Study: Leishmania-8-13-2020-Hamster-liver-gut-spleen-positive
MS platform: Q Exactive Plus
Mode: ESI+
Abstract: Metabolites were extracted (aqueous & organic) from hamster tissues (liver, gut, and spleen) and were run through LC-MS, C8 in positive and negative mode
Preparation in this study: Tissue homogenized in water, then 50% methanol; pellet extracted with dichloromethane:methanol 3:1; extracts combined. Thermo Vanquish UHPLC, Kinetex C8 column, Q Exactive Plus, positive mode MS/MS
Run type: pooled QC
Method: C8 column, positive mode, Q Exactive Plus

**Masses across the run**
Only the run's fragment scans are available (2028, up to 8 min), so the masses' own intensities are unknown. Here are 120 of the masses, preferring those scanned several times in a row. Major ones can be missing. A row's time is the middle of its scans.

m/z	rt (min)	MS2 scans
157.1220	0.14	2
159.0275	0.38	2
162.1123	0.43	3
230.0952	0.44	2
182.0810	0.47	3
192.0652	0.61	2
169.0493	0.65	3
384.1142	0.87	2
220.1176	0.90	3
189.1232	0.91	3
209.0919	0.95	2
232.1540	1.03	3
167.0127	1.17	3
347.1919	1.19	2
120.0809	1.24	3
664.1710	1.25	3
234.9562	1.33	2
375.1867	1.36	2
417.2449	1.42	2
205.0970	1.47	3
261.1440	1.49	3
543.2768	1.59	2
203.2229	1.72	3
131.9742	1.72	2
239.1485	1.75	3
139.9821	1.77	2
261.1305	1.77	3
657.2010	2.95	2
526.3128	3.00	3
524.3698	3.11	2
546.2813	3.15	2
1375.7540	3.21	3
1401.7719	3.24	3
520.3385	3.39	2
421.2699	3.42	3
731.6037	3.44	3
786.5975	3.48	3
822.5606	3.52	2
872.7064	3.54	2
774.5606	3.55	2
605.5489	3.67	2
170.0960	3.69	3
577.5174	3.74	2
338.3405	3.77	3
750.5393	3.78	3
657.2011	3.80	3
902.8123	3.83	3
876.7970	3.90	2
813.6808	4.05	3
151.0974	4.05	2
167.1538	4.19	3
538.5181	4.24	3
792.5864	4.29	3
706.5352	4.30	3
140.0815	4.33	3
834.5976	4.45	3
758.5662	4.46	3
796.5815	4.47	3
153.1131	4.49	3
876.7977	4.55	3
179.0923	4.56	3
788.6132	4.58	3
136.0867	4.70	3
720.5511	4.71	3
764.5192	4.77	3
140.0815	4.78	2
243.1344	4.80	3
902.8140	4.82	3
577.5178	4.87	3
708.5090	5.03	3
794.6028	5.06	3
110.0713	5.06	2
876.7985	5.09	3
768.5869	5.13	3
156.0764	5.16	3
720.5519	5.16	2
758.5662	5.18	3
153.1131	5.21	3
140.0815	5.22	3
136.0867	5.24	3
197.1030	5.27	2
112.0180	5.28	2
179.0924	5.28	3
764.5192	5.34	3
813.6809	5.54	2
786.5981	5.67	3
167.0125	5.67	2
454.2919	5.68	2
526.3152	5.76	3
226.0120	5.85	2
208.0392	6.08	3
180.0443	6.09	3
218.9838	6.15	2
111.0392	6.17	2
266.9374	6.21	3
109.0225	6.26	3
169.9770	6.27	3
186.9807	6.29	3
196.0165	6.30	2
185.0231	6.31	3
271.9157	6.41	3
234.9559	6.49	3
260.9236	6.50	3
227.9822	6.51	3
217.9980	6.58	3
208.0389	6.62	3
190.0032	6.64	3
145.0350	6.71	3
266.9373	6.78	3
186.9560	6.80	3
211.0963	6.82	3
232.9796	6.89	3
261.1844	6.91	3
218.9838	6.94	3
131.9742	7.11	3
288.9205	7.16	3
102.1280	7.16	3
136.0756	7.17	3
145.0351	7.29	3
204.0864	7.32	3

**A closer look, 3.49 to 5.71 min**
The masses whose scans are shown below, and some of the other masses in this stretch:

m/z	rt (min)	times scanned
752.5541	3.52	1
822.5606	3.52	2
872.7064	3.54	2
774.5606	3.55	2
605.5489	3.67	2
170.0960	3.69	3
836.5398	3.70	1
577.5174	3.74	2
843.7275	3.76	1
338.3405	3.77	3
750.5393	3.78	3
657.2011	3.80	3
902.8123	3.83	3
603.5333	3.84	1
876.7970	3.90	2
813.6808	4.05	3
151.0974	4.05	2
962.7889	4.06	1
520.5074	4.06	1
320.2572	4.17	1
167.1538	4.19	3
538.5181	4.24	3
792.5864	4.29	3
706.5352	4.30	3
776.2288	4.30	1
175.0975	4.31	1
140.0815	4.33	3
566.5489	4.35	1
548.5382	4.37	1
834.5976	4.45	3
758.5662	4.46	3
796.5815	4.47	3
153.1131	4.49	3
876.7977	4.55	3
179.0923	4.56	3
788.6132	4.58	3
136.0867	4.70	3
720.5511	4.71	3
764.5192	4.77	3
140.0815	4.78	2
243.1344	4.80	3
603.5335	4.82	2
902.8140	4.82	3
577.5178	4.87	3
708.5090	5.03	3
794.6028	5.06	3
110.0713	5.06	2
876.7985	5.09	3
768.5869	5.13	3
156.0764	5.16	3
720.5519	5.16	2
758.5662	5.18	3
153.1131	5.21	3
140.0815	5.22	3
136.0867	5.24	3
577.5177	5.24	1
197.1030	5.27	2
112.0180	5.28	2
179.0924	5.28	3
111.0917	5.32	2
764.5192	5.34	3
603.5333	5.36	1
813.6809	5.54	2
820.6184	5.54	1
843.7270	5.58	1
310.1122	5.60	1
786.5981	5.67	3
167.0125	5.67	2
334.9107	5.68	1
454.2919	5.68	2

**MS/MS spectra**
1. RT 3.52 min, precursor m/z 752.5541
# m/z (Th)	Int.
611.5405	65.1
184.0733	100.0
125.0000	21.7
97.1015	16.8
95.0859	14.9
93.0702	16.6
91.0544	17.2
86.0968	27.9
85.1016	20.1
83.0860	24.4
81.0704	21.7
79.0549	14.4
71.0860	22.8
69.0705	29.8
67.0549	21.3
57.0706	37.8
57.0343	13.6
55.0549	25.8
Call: Best ion formula, uncertain: C43H79NO7P+. Confidence 0.76.

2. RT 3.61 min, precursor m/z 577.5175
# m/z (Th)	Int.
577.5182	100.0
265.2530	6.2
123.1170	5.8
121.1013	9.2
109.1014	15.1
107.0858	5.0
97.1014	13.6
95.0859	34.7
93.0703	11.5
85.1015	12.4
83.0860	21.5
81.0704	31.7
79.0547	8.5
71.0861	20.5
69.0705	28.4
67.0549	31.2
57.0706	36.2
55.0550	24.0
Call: Best ion formula, uncertain: C37H69O4+.

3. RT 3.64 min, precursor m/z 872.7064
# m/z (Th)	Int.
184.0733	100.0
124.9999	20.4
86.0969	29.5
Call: Fragments are those of a phosphatidylcholine. Mass fits PC 42:1, C50H98NO8P, as [M+H]+.

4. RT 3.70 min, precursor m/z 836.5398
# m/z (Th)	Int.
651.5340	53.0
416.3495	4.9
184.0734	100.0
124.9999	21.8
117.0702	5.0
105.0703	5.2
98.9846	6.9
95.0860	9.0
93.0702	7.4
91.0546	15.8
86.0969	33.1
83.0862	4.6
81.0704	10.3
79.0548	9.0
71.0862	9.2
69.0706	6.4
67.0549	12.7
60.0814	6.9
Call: Level 3: PS 40:6 | C46H78NO10P | [M+H]+.

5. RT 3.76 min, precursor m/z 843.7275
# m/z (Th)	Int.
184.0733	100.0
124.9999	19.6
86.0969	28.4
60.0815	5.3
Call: SM 44:1;O2, C49H99N2O6P, [M+H]+; sphingomyelin by its class-specific fragments.

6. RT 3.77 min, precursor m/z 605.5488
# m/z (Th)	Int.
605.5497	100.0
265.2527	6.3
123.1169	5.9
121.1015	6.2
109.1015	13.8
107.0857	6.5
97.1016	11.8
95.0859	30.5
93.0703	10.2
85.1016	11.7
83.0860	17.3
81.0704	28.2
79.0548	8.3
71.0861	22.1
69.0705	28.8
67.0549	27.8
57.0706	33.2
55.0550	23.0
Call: Likely formula C39H74O5 ([M+H-H2O]+, ion C39H73O4+). Confidence 0.95.

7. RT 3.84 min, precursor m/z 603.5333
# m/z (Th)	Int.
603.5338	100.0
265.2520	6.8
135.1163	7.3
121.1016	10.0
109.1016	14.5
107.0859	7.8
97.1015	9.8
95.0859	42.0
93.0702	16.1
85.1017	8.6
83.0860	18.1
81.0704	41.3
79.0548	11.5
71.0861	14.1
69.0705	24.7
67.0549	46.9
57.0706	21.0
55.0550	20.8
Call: Composition C39H71O4+; not identified further. Confidence 1.00.

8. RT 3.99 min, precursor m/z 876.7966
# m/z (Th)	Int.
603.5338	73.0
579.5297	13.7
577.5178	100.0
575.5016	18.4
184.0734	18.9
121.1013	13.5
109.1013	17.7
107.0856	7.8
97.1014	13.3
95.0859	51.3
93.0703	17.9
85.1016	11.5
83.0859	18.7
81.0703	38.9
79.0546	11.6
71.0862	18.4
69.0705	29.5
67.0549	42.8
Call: Level 3: TG 52:2 | C55H102O6 | [M+NH4]+. Sum composition; the individual chains are not resolved.

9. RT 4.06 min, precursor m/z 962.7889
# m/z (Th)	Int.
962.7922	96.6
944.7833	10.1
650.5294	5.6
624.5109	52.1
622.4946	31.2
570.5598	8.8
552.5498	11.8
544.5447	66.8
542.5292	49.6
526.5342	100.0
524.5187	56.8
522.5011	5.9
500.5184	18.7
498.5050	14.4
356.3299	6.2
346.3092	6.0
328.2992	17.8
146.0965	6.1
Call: Mass differences fit H2O to 944.7833. By mass alone: 146.0965 C10H12N+. Formula: undetermined. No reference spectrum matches.

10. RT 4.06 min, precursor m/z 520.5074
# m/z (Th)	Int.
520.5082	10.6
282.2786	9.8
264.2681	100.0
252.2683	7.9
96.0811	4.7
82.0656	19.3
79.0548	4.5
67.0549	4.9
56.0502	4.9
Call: Composition C34H66NO2+; not identified further. Confidence 1.00.

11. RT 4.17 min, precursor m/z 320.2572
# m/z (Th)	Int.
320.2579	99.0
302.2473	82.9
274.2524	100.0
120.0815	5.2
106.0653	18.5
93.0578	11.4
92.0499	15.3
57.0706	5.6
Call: Likely formula C20H33NO2 ([M+H]+, ion C20H34NO2+). Confidence 0.98.

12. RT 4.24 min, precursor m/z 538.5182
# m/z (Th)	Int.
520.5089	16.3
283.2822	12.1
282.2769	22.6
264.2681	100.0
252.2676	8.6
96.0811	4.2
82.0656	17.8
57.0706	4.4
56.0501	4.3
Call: Tentative: Cer 18:1;O2/16:0 (C34H67NO3, [M+H]+). Double-bond positions are not determined.

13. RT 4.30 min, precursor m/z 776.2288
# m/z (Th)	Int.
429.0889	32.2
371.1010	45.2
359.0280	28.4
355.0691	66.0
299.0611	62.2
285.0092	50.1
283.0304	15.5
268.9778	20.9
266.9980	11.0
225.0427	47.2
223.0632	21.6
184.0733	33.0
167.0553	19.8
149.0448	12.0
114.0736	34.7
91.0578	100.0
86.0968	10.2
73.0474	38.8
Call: Reads as siloxane background ion. Confidence 0.95.

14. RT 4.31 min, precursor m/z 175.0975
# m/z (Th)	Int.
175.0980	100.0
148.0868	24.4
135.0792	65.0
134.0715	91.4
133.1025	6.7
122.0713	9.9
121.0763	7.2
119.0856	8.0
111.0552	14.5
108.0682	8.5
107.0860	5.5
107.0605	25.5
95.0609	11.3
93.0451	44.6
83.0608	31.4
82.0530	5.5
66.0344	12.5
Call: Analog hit: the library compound | CCc1noc(C2CN=CNC2)n1 | [M+H-H2O]+ | delta +12.0000 | +C. That gives C9H11N4+. The link is tentative.

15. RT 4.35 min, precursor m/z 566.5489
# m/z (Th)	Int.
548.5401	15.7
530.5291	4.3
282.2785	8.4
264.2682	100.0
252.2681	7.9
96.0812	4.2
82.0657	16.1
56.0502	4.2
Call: Lipid: Cer 18:1;O2/18:0 (C36H71NO3, [M+H]+).

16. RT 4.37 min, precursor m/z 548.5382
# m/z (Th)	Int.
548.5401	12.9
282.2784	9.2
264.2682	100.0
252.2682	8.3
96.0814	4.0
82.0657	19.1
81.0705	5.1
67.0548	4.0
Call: Comes out with scan 15, and together they fit one molecule, C36H71NO3, as [M+H]+ there and [M+H-H2O]+ here. The ion is then C36H70NO2+.

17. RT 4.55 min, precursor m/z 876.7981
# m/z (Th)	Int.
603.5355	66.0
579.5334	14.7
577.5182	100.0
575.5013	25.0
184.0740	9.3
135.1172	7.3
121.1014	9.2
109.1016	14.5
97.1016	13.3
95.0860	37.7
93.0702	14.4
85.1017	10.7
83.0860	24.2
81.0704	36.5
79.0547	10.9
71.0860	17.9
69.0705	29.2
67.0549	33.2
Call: triacylglycerol; TG 52:2; C55H102O6; [M+NH4]+.

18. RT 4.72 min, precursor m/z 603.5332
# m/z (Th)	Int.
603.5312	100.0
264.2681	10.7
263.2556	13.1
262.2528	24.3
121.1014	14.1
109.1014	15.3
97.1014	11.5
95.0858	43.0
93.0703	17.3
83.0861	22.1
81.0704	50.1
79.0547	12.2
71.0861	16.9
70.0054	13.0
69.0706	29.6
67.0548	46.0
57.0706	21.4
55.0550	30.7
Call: By mass alone: 95.0858 C7H11+, 81.0704 C6H9+, 69.0706 C5H9+, 67.0548 C5H7+, 55.0550 C4H7+. Formula: undetermined. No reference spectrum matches.

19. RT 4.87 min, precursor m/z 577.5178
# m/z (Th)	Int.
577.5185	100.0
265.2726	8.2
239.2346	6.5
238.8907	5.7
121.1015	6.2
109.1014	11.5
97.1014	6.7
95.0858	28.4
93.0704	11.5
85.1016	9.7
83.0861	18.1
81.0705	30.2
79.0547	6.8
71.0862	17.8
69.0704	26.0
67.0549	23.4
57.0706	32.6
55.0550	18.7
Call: Composition C37H69O4+; not identified further. Confidence 1.00. Likely class: Glycerolipids.

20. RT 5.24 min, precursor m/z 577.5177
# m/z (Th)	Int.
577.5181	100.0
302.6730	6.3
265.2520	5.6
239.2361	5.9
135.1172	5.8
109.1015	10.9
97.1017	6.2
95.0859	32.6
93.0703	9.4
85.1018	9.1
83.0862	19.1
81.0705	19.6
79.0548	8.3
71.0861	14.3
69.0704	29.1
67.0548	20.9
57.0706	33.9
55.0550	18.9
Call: Composition C37H69O4+; not identified further. Confidence 1.00. Likely class: Glycerolipids.

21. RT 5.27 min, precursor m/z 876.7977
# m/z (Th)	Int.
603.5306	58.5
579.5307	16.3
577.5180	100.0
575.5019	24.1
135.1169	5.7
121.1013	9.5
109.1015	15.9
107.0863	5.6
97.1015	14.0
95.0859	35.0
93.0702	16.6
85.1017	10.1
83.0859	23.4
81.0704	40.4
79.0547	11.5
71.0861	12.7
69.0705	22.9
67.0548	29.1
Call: Likely formula C55H102O6 ([M+NH4]+, ion C55H106NO6+). Confidence 0.95.

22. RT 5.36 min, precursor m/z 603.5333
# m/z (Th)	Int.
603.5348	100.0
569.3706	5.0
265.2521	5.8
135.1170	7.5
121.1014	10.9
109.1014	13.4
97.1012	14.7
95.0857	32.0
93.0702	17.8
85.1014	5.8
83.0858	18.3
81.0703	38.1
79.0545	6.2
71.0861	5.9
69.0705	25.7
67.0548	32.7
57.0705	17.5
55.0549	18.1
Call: Likely formula C39H72O5 ([M+H-H2O]+, ion C39H71O4+). Confidence 0.93.

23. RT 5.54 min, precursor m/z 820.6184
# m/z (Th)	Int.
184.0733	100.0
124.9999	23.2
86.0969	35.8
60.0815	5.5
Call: Likely formula C48H86NO7P ([M+H]+, ion C48H87NO7P+). Confidence 0.92.

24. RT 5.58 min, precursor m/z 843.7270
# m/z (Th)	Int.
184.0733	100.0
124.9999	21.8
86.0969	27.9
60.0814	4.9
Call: Fragments are those of a sphingomyelin. Mass fits SM 44:1;O2, C49H99N2O6P, as [M+H]+.

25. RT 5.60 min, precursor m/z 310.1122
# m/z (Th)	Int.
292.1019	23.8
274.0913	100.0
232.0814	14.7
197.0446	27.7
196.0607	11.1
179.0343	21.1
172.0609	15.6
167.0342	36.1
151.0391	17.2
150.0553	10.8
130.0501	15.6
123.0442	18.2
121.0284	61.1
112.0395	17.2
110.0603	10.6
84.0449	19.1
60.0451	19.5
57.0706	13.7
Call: Level 2: N-acetylneuraminate | C11H19NO9 | [M+H]+ | CC(=O)NC1C(O)CC(O)(C(=O)O)OC1C(O)C(O)CO Ambiguous: Aceneuramic acid (CC(=O)NC(C(O)CC(=O)C(=O)O)C(O)C(O)C(O)CO) fits too.

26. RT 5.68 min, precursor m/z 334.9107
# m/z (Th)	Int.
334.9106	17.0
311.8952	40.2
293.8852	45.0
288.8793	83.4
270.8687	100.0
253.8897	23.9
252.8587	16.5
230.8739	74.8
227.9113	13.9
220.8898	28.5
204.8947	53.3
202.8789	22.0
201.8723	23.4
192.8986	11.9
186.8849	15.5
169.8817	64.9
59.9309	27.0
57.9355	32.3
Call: Reads as inorganic or metal-containing ion. Confidence 0.80.

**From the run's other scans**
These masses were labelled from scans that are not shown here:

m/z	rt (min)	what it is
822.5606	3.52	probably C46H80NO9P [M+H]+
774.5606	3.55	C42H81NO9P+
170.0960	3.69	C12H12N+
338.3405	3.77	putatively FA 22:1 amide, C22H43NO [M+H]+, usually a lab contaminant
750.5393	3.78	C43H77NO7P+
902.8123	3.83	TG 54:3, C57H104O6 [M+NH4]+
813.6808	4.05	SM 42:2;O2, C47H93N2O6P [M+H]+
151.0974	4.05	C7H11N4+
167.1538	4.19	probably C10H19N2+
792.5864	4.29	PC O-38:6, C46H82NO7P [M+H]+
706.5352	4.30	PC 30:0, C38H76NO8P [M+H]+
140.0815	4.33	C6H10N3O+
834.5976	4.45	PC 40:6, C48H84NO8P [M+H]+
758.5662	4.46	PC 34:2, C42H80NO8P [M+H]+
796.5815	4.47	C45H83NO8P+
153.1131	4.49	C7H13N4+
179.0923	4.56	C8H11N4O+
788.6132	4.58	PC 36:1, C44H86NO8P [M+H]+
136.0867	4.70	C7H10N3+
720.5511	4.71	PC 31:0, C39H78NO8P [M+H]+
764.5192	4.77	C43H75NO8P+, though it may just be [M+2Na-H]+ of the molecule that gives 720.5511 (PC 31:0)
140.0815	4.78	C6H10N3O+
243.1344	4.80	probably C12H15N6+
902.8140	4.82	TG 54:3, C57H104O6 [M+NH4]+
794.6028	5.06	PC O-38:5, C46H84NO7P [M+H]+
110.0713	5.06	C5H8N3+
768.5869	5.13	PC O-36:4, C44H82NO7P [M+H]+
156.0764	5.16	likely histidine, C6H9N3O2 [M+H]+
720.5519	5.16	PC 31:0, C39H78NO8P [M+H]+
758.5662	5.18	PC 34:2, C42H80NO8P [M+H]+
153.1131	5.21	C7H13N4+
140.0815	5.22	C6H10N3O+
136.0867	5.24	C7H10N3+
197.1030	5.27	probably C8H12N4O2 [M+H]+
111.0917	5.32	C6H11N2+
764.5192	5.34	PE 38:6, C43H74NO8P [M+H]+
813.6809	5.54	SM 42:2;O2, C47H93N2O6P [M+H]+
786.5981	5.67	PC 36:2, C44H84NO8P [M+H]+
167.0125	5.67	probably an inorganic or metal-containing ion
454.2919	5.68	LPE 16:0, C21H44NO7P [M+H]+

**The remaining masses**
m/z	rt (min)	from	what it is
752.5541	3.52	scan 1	tentatively C43H79NO7P+
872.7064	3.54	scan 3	PC 42:1, C50H98NO8P [M+H]+
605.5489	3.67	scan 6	probably C39H74O5 [M+H-H2O]+
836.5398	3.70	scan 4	PS 40:6, C46H78NO10P [M+H]+
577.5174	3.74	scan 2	tentatively C37H69O4+
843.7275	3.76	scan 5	SM 44:1;O2, C49H99N2O6P [M+H]+
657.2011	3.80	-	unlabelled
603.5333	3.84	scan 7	C39H71O4+
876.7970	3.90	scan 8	TG 52:2, C55H102O6 [M+NH4]+
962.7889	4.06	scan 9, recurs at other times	unlabelled (perhaps background, or a peak's tail)
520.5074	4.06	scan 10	C34H66NO2+
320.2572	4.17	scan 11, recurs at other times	probably C20H33NO2 [M+H]+ (perhaps background, or a peak's tail)
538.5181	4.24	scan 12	tentatively Cer 18:1;O2/16:0 or an isomer, C34H67NO3 [M+H]+
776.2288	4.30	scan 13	probably a siloxane background ion
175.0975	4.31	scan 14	C9H11N4+
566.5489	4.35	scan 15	Cer 18:1;O2/18:0, C36H71NO3 [M+H]+
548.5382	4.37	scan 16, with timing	probably [M+H-H2O]+ of the molecule that gives 566.5489 (Cer 18:1;O2/18:0)
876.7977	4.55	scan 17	TG 52:2, C55H102O6 [M+NH4]+
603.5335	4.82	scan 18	unlabelled
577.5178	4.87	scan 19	C37H69O4+
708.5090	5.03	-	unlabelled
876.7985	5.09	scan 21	probably C55H102O6 [M+NH4]+
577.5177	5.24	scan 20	C37H69O4+
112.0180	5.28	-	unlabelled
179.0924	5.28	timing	probably [M+H-H2O]+ of the molecule that gives 197.1030 (C8H12N4O2)
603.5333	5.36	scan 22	probably C39H72O5 [M+H-H2O]+
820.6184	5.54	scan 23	probably C48H86NO7P [M+H]+
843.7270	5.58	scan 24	SM 44:1;O2, C49H99N2O6P [M+H]+
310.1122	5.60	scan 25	putatively N-acetylneuraminate or an isomer, C11H19NO9 [M+H]+
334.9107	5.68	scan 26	probably an inorganic or metal-containing ion

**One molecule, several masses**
- At 4.35 min, 2 masses probably come from one molecule, Cer 18:1;O2/18:0 (C36H71NO3): 566.5489 [M+H]+ and 548.5382 [M+H-H2O]+.
- At 5.27 min, 2 masses probably come from one molecule, C8H12N4O2: 197.1030 [M+H]+ and 179.0924 [M+H-H2O]+.